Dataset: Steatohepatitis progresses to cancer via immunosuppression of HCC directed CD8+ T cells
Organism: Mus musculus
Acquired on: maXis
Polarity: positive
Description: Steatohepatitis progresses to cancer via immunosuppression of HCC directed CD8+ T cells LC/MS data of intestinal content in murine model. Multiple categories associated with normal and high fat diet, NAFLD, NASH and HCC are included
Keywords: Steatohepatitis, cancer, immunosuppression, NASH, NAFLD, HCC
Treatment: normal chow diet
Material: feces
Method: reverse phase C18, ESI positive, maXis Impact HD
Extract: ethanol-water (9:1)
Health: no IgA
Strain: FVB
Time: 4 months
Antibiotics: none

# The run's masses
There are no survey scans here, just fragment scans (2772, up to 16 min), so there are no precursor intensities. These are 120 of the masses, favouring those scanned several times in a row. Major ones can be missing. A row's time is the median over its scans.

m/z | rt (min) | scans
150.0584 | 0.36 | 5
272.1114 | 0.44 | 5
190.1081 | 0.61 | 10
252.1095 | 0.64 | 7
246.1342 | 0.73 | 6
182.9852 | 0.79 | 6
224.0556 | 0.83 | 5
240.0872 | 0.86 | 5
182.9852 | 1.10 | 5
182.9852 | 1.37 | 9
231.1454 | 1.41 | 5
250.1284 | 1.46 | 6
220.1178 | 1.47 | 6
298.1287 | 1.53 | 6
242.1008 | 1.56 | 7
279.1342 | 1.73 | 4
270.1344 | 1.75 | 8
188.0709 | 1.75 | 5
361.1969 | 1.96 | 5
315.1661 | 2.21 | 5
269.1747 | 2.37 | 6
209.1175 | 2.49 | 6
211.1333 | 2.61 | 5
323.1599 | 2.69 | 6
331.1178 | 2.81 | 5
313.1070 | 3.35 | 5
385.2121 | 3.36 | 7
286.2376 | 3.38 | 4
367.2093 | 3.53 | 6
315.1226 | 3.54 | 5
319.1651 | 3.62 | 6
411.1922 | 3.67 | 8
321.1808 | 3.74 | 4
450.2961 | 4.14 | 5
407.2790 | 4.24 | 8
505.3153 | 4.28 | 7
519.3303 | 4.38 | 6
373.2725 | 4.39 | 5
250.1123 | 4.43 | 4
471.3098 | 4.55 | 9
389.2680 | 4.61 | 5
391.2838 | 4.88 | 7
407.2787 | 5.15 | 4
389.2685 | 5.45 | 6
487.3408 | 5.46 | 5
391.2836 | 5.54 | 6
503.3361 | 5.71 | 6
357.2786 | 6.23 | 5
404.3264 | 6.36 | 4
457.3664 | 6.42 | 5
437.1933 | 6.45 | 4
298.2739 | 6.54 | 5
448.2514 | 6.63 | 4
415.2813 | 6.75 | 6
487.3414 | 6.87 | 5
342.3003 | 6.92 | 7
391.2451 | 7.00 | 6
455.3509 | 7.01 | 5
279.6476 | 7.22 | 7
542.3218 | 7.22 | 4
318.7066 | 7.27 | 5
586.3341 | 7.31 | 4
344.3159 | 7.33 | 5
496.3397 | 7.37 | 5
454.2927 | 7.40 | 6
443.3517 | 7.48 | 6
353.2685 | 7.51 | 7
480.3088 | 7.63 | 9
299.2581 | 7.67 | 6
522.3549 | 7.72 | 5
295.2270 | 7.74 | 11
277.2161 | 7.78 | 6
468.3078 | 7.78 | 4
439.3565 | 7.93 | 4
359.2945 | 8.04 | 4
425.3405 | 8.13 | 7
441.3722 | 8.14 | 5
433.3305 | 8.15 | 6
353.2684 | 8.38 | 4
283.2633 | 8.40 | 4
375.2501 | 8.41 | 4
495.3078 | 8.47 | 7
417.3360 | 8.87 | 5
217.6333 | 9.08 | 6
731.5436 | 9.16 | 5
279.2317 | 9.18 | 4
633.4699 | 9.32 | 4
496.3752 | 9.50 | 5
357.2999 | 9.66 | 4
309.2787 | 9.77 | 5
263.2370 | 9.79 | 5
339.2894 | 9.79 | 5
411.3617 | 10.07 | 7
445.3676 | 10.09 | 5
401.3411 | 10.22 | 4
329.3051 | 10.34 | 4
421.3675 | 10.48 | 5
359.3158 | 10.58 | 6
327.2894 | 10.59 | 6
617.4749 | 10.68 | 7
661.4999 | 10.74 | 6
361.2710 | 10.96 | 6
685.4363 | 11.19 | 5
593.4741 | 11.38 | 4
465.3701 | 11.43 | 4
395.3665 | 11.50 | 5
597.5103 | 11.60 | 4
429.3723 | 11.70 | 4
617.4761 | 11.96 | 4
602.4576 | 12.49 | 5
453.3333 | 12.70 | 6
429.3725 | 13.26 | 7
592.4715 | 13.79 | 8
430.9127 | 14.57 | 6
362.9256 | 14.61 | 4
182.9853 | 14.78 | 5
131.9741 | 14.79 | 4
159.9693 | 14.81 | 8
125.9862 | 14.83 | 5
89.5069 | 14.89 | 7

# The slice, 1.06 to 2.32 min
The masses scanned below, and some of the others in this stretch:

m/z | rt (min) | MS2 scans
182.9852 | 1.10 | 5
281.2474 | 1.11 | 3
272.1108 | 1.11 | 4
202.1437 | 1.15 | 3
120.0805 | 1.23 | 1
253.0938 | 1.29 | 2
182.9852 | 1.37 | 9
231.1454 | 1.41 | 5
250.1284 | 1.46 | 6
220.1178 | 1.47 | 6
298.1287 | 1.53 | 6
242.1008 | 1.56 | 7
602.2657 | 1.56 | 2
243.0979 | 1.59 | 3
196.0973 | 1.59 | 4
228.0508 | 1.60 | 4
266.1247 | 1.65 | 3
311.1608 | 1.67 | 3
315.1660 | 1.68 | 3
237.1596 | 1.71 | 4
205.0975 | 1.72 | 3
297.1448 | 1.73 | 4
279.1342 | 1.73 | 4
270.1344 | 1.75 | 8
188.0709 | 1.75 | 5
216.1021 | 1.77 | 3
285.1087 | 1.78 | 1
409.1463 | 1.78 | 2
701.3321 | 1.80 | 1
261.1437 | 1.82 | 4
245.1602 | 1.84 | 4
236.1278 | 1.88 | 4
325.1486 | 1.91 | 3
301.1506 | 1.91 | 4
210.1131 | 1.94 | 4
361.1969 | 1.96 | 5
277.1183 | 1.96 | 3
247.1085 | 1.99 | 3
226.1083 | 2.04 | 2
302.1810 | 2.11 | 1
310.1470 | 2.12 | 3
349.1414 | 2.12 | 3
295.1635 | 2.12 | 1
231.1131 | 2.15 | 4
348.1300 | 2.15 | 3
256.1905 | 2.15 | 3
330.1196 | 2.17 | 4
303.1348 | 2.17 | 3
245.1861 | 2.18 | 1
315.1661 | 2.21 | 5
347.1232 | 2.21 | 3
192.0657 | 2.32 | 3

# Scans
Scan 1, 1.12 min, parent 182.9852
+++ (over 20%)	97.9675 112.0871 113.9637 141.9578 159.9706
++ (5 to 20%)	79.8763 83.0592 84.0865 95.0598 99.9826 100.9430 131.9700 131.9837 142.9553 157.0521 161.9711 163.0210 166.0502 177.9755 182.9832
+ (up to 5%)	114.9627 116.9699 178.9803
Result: Likely inorganic or metal-containing ion.

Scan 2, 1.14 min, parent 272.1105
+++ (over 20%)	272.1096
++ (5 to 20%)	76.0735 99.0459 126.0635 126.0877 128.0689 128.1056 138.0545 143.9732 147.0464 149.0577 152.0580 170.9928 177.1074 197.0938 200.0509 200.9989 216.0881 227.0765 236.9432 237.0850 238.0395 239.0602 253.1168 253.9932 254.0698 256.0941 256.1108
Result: Ion formula probably C10H19NNaO6+. Another ion of the same compound would help confirm this.

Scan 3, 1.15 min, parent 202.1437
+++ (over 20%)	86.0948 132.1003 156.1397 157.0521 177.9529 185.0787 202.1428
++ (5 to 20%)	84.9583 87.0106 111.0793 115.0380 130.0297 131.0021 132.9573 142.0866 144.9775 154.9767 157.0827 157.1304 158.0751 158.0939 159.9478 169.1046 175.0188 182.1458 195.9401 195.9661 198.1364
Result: Ion C10H20NO3+, likely [M+H]+ of C10H19NO3; structure open.

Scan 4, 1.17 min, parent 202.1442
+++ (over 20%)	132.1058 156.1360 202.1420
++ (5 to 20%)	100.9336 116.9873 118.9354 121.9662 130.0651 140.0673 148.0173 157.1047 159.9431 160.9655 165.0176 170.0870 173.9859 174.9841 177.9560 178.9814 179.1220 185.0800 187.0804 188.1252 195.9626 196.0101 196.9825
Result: Ion formula probably C10H20NO3+.

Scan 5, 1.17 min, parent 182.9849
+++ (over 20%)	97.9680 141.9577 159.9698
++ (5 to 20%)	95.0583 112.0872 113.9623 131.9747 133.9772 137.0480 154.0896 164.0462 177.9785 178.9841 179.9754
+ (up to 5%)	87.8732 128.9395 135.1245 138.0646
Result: Likely inorganic or metal-containing ion.

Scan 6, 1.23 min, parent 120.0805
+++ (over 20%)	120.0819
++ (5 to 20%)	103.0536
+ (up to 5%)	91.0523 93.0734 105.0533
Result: Composition C8H10N+; not identified further.
Annotated peaks:
- 120.0819 precursor
- 103.0536 C8H7+ (NH3 lost)

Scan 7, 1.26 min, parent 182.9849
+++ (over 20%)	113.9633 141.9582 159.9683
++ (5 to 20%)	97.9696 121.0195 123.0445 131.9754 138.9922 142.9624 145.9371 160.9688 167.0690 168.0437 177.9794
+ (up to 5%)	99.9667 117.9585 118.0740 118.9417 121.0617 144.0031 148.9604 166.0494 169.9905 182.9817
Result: Likely inorganic or metal-containing ion.

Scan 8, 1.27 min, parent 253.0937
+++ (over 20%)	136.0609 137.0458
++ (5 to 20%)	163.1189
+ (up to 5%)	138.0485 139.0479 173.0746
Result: Ion C10H13N4O4+, likely [M+H]+ of C10H12N4O4; structure open. This scan alone may not settle the call.
Possible structures for C10H12N4O4 [M+H]+ (probability):
- Deoxyinosine, O=c1[nH]cnc2c1ncn2C1CC(O)C(CO)O1, p=14%
- none of these, p=86%
Annotated peaks:
- 137.0458 C5H5N4O+ (C5H8O3 lost)
- 136.0609 C4H10NO4+ (C6H3N3 lost)

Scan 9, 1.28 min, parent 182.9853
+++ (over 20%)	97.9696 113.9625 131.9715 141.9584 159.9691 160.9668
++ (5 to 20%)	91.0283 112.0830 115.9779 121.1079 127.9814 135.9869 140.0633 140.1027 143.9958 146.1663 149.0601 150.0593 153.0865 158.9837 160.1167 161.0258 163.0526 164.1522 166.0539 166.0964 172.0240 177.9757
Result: Likely inorganic or metal-containing ion.

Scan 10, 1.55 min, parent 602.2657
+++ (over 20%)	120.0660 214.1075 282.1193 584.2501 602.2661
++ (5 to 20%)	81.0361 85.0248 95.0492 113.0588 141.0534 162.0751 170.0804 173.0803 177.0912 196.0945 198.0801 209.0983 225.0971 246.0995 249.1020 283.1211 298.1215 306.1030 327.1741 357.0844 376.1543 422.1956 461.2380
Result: Small ions: 120.0660 C4H10NO3+, 95.0492 C6H7O+.

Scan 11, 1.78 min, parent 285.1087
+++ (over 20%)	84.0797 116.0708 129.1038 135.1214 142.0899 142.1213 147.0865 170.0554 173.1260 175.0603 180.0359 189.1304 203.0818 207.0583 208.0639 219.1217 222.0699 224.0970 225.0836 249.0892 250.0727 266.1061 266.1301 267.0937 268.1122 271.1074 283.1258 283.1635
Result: Ion formula probably C12H17N2O6+. This scan alone may not settle the call.

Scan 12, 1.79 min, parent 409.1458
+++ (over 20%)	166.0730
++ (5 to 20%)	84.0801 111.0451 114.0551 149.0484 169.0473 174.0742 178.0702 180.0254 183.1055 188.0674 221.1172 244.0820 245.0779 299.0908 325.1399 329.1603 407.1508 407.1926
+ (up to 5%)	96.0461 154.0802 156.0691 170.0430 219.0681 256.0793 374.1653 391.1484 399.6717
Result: Small ions: 114.0551 C5H8NO2+, 84.0801 C5H10N+.

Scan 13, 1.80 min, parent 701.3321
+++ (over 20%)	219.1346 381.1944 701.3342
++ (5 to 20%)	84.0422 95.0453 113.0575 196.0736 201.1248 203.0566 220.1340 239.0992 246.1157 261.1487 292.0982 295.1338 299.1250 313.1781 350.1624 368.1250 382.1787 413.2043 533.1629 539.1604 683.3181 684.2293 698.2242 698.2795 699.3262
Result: Neutral losses: H2O to 683.3181.

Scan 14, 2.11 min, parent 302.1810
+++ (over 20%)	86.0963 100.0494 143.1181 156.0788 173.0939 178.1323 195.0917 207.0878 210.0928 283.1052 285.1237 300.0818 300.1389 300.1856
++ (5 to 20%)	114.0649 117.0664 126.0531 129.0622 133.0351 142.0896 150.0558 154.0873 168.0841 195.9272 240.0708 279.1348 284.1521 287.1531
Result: Small ions: 143.1181 C7H15N2O+, 100.0494 C3H6N3O+, 86.0963 C5H12N+. Commonly read as 86.0963 (leucine or isoleucine immonium), though other structures fit.

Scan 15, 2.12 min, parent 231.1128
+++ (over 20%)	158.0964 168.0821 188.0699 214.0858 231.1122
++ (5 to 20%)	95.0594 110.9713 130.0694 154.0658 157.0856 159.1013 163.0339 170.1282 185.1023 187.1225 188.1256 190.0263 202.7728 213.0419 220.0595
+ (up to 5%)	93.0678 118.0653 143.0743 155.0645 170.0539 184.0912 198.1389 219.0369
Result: [M+H]+ of C13H14N2O2, probably Tetrahydroharman-3-carboxylic acid, CC1NC(C(=O)O)Cc2c1[nH]c1ccccc21. Class: Harmala alkaloids. This scan alone may not settle the call.
Possible structures for C13H14N2O2 [M+H]+ (probability):
- Tetrahydroharman-3-carboxylic acid, CC1NC(C(=O)O)Cc2c1[nH]c1ccccc21, p=80%
- none of these, p=20%
Annotated peaks:
- 231.1122 precursor
- 214.0858 C13H12NO2+ (NH3 lost)
- 188.0699 C11H10NO2+ (C2H5N lost)
- 187.1225 C12H15N2+ (CO2 lost)
- 158.0964 C11H12N+ (C2H3NO2 lost)
- 154.0658 C11H8N+ (C2H7NO2 lost)
- 118.0653 C8H8N+ (C5H7NO2 lost)
- 95.0594 C5H7N2+ (C8H8O2 lost)

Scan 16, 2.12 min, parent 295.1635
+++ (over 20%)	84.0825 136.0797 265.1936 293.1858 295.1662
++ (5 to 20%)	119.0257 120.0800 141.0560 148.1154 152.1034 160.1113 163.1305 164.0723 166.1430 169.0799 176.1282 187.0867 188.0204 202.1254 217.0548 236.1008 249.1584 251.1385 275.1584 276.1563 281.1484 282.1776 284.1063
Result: Composition C15H23N2O4+; not identified further. This scan alone may not settle the call.

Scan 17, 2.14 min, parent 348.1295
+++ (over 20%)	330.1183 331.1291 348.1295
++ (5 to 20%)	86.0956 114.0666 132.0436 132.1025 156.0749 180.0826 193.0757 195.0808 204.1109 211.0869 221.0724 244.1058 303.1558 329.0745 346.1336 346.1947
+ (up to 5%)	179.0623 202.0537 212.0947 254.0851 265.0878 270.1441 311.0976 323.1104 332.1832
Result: Neutral losses: H2O to 330.1183. Small ions: 132.1025 C6H14NO2+, 86.0956 C5H12N+.

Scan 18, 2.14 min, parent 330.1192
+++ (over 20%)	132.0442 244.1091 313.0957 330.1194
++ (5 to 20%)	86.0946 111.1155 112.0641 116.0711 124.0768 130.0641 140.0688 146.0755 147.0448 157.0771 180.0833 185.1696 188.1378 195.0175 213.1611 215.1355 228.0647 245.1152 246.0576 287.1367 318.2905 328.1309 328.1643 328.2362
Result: Small ions: 130.0641 C9H8N+, 116.0711 C5H10NO2+.

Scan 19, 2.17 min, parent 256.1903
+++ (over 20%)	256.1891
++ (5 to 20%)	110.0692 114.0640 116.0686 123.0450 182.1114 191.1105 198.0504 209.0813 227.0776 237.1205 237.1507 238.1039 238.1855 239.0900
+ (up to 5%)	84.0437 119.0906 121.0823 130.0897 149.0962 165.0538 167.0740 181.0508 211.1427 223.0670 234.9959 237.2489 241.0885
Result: Composition C14H26NO3+; not identified further. This scan alone may not settle the call.

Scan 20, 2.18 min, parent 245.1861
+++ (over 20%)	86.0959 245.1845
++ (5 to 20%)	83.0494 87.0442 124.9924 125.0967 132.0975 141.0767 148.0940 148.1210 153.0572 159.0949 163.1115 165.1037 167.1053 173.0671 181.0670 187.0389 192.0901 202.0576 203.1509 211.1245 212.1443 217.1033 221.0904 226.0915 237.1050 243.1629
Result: Ion C12H25N2O3+, likely [M+H]+ of C12H24N2O3; structure open. Class: Carboxylic acids and derivatives.
Possible structures for C12H24N2O3 [M+H]+ (probability):
- Leucylleucine, CC(C)CC(N)C(=O)NC(CC(C)C)C(=O)O, p=25%
- H-Leu-Ile-OH, CCC(C)C(NC(=O)C(N)CC(C)C)C(=O)O, p=5%
- none of these, p=70%
Annotated peaks:
- 245.1845 precursor
- 163.1115 C11H15O+
- 125.0967 C8H13O+ (C4H12N2O2 lost)
- 87.0442 C4H7O2+ (C8H18N2O lost)
- 86.0959 C5H12N+ (C7H13NO3 lost)
- 83.0494 C5H7O+ (C7H18N2O2 lost)

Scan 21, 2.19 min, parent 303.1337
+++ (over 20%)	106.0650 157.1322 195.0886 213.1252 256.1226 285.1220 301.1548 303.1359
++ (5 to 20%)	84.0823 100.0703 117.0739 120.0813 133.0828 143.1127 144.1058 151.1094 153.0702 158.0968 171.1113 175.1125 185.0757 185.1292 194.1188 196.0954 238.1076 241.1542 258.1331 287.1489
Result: Neutral losses: H2O to 285.1220. Small ions: 158.0968 C11H12N+, 120.0813 C8H10N+, 106.0650 C7H8N+. Commonly read as 120.0813 (phenylalanine immonium), though other structures fit.

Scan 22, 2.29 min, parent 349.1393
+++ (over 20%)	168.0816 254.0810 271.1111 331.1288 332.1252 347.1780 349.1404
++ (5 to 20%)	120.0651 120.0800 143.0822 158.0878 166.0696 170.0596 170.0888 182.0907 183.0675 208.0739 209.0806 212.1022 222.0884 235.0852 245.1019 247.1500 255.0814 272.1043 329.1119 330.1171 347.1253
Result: Ion formula probably C17H21N2O6+.
Annotated peaks:
- 349.1404 precursor
- 331.1288 C17H19N2O5+ (H2O lost)
- 272.1043 C16H16O4+•
- 254.0810 C15H12NO3+
- 245.1019 C11H17O6+ (C6H4N2 lost)
- 235.0852 C15H11N2O+
- 209.0806 C11H13O4+ (C6H8N2O2 lost)
- 208.0739 C11H12O4+•
- 170.0596 C11H8NO+ (C6H13NO5 lost)
- 143.0822 C6H11N2O2+
- 120.0800 C8H10N+
- 120.0651 C4H10NO3+

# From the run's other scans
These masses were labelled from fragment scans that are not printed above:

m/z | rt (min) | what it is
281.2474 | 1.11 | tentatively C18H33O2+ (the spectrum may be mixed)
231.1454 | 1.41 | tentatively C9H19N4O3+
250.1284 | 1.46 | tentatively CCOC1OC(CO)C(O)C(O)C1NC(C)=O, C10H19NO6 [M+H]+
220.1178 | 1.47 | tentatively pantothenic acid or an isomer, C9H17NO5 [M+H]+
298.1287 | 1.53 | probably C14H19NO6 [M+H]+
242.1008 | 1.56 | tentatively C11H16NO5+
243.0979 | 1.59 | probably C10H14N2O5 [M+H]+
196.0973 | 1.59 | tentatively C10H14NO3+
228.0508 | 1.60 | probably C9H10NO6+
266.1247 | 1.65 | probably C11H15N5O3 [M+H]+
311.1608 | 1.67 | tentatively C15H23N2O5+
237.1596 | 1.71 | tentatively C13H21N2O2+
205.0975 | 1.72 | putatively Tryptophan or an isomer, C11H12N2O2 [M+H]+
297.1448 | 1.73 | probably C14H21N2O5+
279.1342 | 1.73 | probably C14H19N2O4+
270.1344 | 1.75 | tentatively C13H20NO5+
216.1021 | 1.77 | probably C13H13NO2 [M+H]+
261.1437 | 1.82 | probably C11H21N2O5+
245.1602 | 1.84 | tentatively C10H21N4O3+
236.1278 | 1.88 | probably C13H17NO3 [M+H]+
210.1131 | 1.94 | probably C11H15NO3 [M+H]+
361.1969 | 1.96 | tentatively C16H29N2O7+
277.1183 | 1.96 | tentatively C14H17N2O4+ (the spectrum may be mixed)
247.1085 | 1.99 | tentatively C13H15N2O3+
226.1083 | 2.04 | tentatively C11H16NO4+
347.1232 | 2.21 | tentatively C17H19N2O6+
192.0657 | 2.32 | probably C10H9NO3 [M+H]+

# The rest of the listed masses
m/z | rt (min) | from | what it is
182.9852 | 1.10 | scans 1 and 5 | probably an inorganic or metal-containing ion
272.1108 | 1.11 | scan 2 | tentatively C10H19NNaO6+
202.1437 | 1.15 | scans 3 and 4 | probably C10H19NO3 [M+H]+
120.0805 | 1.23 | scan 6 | C8H10N+
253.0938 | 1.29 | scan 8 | probably C10H12N4O4 [M+H]+
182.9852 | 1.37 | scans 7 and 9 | probably an inorganic or metal-containing ion
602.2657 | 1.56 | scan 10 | unassigned
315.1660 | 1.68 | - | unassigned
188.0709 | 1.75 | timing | probably [M+H-NH3]+ of the molecule that gives 205.0975 (putatively Tryptophan or an isomer)
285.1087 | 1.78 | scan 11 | tentatively C12H17N2O6+
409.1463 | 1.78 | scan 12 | unassigned
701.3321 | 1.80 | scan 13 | unassigned
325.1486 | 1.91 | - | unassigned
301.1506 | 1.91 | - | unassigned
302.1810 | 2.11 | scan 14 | unassigned
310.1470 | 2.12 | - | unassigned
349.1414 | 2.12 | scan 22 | tentatively C17H21N2O6+
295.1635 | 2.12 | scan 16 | probably C15H23N2O4+
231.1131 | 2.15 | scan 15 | likely Tetrahydroharman-3-carboxylic acid, C13H14N2O2 [M+H]+
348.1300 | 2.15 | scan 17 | unassigned
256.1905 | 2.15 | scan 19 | probably C14H26NO3+
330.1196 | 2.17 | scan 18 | unassigned
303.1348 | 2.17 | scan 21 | unassigned
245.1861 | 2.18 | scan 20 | probably C12H24N2O3 [M+H]+
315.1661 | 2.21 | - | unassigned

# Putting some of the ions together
- At 1.72 min, 2 masses probably come from one molecule, putatively Tryptophan or an isomer (C11H12N2O2): 205.0975 [M+H]+ and 188.0709 [M+H-NH3]+.